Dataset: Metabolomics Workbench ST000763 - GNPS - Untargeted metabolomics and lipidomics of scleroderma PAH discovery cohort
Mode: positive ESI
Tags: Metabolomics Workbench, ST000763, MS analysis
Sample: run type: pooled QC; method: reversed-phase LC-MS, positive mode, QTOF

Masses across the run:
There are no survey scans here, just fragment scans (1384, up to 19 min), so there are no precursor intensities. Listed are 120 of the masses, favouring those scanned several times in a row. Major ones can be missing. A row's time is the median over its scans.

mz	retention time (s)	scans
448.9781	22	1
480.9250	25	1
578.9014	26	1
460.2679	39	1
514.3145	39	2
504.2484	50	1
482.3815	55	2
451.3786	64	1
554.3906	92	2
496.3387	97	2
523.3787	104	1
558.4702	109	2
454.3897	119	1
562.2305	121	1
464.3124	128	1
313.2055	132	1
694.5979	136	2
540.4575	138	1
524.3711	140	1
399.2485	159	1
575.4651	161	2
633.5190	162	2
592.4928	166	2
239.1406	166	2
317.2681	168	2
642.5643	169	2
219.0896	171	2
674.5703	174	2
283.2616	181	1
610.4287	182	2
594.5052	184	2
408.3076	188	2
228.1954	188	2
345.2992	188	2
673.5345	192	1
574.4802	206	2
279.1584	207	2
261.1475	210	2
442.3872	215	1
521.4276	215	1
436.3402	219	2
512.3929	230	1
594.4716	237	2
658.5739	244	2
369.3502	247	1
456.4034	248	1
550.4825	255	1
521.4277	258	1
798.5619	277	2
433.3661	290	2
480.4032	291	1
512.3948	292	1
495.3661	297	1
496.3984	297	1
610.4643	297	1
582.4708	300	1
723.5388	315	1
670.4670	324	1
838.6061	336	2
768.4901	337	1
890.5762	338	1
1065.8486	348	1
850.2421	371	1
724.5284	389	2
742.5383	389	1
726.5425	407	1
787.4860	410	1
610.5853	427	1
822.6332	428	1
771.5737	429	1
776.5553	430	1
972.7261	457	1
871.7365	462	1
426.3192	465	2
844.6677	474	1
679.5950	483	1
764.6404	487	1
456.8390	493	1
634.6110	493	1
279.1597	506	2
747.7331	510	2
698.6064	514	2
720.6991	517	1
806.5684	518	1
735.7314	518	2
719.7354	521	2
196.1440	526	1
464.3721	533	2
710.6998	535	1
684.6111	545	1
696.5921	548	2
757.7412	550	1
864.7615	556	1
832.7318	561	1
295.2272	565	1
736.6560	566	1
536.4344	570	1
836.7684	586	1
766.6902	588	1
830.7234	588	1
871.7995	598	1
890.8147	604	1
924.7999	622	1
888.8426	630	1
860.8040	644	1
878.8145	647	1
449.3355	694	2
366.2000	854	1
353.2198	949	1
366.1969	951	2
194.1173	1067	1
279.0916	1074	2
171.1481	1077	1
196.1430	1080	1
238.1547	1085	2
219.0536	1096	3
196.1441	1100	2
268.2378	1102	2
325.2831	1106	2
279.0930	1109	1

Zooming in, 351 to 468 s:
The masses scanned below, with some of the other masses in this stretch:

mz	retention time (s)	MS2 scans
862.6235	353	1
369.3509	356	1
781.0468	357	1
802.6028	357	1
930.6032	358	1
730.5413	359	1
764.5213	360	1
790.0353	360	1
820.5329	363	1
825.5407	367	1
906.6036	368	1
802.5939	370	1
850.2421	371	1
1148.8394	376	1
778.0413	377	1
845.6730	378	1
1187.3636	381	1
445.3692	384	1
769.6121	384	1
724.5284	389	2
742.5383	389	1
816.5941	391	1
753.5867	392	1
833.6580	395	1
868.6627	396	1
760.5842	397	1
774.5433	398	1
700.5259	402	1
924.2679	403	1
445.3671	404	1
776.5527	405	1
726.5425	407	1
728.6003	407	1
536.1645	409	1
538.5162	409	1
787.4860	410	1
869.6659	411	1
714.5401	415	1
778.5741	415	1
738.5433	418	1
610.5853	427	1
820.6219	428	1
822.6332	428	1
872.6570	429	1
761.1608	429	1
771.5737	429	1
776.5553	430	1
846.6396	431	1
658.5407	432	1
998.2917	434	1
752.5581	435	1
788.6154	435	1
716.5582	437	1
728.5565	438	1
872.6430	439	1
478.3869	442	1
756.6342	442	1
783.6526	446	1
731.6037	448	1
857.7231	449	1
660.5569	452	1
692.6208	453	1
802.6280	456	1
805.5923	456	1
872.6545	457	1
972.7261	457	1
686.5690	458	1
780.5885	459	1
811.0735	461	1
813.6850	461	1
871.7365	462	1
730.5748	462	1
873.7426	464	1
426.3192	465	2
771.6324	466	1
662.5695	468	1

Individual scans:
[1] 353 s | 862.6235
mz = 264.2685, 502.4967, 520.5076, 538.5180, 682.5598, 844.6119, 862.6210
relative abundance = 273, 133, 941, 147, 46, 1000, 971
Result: Mass differences fit H2O to 844.6119, C12H20O10 to 538.5180. Fragment formulas: 844.6119 C46H86NO12+, 538.5180 C34H68NO3+, 520.5076 C34H66NO2+, 264.2685 C18H34N+. Tentatively the lipid Hex2Cer 34:1;O2 (C46H87NO13, [M+H]+).

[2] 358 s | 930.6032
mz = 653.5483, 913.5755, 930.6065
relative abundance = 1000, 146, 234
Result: Ion C49H89NO13P+, likely [M+NH4]+ of C49H85O13P; structure open.

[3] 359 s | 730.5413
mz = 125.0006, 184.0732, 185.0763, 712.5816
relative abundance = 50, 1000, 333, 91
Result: Best ion formula, uncertain: C40H77NO8P+.

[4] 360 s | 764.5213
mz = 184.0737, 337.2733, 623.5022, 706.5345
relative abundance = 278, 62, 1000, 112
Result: Mass differences fit C2H8NO4P to 623.5022. Fragments: 337.2733 C21H37O3+, 184.0737 C5H15NO4P+. Composition C43H75NO8P+; not identified further.

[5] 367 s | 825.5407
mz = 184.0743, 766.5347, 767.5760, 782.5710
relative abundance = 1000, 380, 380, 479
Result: Best ion formula, uncertain: C44H78N2O10P+. A better scan would help confirm this.

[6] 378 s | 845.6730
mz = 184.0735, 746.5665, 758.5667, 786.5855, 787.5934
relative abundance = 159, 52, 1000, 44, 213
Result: Best ion formula, uncertain: C47H94N2O8P+.

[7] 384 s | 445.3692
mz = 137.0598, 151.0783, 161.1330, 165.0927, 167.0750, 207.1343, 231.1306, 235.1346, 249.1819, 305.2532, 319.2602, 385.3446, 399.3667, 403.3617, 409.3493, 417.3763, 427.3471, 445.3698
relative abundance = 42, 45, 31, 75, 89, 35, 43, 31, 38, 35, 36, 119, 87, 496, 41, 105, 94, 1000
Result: Mass differences fit CO to 417.3763, C2H2O to 403.3617, CH2O2 to 399.3667. Composition C29H49O3+; not identified further. A better scan would help confirm this.

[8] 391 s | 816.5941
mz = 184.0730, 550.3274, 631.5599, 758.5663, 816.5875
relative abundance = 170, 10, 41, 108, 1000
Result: Ion C48H83NO7P+, likely [M+H]+ of C48H82NO7P; structure open. A better scan would help confirm this.

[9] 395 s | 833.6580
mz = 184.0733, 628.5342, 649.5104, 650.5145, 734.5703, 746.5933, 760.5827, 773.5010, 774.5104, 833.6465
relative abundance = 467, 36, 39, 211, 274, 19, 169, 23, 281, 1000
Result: Tentatively the lipid SM 44:6;O2 (C49H89N2O6P, [M+H]+). A better scan would help confirm this.

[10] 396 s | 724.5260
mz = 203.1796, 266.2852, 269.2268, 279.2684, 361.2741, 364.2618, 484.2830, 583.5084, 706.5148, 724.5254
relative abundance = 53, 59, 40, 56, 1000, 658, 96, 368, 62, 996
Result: Mass differences fit C2H8NO4P to 583.5084. Fragments: 583.5084 C39H67O3+, 361.2741 C23H37O3+. Tentatively the lipid PE O-36:5 (C41H74NO7P, [M+H]+).

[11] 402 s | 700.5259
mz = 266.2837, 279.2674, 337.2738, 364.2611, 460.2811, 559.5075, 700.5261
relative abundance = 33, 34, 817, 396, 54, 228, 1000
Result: Mass differences fit C2H8NO4P to 559.5075. Tentatively the lipid PE O-34:3 (C39H74NO7P, [M+H]+).

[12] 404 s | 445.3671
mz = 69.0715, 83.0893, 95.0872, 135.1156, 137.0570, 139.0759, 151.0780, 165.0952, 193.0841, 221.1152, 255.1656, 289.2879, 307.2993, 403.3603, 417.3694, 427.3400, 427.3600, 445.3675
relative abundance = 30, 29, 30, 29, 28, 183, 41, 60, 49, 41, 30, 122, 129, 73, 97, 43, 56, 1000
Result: Mass differences fit H2O to 427.3600. Composition C29H49O3+; not identified further. A better scan would help confirm this.
Candidates for C29H48O3 [M+H]+, with the chance of each: CC(=O)Oc1cc(C)c2c(c1)CCC(C)(CCCC(C)CCCC(C)CCCC(C)C)O2, p=0.08 | CC(=CCC1=C(C)C(=O)C2(C)OC2(C)C1=O)CCCC(C)CCCC(C)CCCC(C)C, p=0.03 | not listed, p=0.89

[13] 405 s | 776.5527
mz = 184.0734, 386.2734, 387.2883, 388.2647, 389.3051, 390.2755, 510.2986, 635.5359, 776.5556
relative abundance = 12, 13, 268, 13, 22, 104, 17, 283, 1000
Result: Mass differences fit C2H8NO4P to 635.5359. Composition C45H79NO7P+; not identified further.

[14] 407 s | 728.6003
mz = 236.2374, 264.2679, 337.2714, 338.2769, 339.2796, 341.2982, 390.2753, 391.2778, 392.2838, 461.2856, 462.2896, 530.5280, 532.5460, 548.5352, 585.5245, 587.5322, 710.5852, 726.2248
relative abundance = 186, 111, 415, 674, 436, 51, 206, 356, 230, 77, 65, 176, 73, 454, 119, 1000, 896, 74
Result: Best ion formula, uncertain: C42H82NO8+.

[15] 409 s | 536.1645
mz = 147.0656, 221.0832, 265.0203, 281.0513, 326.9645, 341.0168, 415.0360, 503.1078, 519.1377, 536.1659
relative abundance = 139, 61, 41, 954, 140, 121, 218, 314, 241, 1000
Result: Reads as siloxane background ion.

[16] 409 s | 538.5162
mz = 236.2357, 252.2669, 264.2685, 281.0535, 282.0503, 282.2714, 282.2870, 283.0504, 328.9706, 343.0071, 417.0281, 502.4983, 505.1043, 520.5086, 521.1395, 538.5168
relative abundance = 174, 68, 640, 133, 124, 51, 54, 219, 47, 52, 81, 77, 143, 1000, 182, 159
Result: Mass differences fit H2O to 520.5086. Tentatively the lipid Cer 34:1;O2 (C34H67NO3, [M+H]+). A better scan would help confirm this.

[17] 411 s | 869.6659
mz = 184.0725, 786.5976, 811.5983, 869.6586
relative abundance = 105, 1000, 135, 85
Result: Best ion formula, uncertain: C47H95N2NaO8P+. This ion alone may not settle the call.

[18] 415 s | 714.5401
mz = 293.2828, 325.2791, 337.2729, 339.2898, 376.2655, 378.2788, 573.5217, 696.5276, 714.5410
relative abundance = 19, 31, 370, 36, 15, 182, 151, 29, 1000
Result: Mass differences fit C2H8NO4P to 573.5217. Fragments: 573.5217 C38H69O3+, 339.2898 C21H39O3+, 337.2729 C21H37O3+, 293.2828 C20H37O+. Best ion formula, uncertain: C40H77NO7P+.

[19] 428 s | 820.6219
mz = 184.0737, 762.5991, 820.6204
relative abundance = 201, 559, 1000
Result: Best ion formula, uncertain: C48H87NO7P+. A better scan would help confirm this.

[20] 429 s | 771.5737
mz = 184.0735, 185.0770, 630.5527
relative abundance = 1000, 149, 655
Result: Composition C43H81NO8P+; not identified further. What was isolated is the M+1 isotope of that ion.

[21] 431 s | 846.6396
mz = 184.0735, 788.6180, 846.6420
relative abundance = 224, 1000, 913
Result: Best ion formula, uncertain: C50H89NO7P+. A better scan would help confirm this.

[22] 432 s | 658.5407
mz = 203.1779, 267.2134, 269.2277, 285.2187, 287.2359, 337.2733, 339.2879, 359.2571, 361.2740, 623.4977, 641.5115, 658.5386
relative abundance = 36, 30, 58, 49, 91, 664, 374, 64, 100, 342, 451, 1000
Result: Assigned ions: 641.5115 C41H69O5+, 361.2740 C23H37O3+, 359.2571 C23H35O3+, 339.2879 C21H39O3+, 337.2733 C21H37O3+, 287.2359 C20H31O+. Best ion formula, uncertain: C41H72NO5+.

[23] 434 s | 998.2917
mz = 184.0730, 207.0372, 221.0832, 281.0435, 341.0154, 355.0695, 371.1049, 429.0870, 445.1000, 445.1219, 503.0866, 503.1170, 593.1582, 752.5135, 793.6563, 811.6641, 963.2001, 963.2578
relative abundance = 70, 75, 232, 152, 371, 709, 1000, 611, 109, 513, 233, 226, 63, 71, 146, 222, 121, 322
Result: Reads as siloxane background ion.

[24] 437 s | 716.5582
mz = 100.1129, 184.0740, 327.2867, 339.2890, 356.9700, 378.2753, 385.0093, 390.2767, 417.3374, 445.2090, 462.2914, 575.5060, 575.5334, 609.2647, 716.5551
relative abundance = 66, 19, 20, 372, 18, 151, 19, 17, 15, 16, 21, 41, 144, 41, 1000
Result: Best ion formula, uncertain: C40H79NO7P+. Likely class: Glycerophospholipids. A better scan would help confirm this.

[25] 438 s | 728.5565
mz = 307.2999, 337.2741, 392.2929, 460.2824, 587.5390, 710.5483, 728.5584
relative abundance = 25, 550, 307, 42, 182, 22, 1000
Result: Mass differences fit C2H8NO4P to 587.5390. Assigned ions: 587.5390 C39H71O3+, 460.2824 C23H43NO6P+, 337.2741 C21H37O3+. Tentatively the lipid PE O-36:3 (C41H78NO7P, [M+H]+).

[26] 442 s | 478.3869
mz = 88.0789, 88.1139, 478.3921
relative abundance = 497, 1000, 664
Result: Best ion formula, uncertain: C29H52NO4+. A better scan would help confirm this.

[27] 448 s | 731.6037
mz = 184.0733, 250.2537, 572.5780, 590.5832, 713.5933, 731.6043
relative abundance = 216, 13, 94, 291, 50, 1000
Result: Assigned product ions: 713.5933 C41H82N2O5P+, 572.5780 C39H74NO+, 184.0733 C5H15NO4P+. The ion is best explained as C41H84N2O6P+.

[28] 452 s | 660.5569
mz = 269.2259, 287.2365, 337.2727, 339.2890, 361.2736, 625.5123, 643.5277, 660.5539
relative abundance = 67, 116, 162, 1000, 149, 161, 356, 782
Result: Ion C41H74NO5+, likely [M+NH4]+ of C41H70O5; structure open. Likely class: Glycerolipids.

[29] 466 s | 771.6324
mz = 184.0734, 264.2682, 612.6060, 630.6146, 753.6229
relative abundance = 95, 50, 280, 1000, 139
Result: Assigned product ions: 753.6229 C44H86N2O5P+, 264.2682 C18H34N+, 184.0734 C5H15NO4P+. Composition C44H88N2O6P+; not identified further.

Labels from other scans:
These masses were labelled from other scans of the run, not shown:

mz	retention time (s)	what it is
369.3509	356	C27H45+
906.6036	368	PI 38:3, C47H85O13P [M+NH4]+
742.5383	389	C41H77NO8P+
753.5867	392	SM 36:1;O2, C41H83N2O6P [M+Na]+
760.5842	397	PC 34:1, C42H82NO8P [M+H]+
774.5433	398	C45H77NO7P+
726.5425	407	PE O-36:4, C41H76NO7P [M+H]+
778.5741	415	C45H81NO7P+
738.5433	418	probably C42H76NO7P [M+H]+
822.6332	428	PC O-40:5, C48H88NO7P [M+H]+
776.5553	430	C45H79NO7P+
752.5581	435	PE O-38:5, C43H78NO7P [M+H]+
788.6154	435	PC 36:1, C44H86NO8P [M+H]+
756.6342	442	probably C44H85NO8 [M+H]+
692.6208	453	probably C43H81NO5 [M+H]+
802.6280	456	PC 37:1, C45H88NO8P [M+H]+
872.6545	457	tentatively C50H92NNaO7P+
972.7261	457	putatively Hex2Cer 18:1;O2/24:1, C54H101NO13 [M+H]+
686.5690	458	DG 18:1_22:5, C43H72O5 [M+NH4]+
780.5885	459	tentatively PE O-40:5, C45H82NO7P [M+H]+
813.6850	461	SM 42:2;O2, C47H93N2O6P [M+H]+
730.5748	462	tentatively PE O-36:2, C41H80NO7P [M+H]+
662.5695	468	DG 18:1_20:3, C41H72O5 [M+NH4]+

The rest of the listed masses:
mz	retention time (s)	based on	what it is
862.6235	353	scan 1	tentatively Hex2Cer 34:1;O2, C46H87NO13 [M+H]+
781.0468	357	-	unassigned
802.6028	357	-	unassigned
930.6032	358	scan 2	probably C49H85O13P [M+NH4]+
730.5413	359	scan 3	tentatively C40H77NO8P+
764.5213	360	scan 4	probably C43H75NO8P+
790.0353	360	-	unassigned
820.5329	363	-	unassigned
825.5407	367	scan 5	tentatively C44H78N2O10P+
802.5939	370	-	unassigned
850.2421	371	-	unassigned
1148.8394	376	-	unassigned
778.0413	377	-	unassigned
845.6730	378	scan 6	tentatively C47H94N2O8P+
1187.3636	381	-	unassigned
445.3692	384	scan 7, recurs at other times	probably C29H49O3+ (perhaps background, or a peak's tail)
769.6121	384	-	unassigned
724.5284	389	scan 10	tentatively PE O-36:5, C41H74NO7P [M+H]+
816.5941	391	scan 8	probably C48H82NO7P [M+H]+
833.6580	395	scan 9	tentatively SM 44:6;O2, C49H89N2O6P [M+H]+
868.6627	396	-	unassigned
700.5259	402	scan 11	tentatively PE O-34:3, C39H74NO7P [M+H]+
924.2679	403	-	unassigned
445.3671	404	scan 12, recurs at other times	probably C29H49O3+ (perhaps background, or a peak's tail)
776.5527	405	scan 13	C45H79NO7P+
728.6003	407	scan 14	tentatively C42H82NO8+
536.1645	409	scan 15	probably a siloxane background ion
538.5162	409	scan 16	tentatively Cer 34:1;O2, C34H67NO3 [M+H]+
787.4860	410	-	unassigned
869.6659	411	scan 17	tentatively C47H95N2NaO8P+
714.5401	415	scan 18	tentatively C40H77NO7P+
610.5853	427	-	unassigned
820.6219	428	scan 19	tentatively C48H87NO7P+
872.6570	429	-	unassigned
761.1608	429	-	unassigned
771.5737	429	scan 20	perhaps an isotope peak of C43H81NO8P+
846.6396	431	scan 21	tentatively C50H89NO7P+
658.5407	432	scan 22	tentatively C41H72NO5+
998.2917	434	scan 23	probably a siloxane background ion
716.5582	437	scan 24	tentatively C40H79NO7P+
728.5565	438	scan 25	tentatively PE O-36:3, C41H78NO7P [M+H]+
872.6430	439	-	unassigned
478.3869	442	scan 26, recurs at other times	tentatively C29H52NO4+ (perhaps background, or a peak's tail)
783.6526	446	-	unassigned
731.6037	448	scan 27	C41H84N2O6P+
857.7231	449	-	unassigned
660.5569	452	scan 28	probably C41H70O5 [M+NH4]+
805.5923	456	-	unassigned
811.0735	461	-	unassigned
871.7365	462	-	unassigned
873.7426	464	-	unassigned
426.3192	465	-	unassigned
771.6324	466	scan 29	C44H88N2O6P+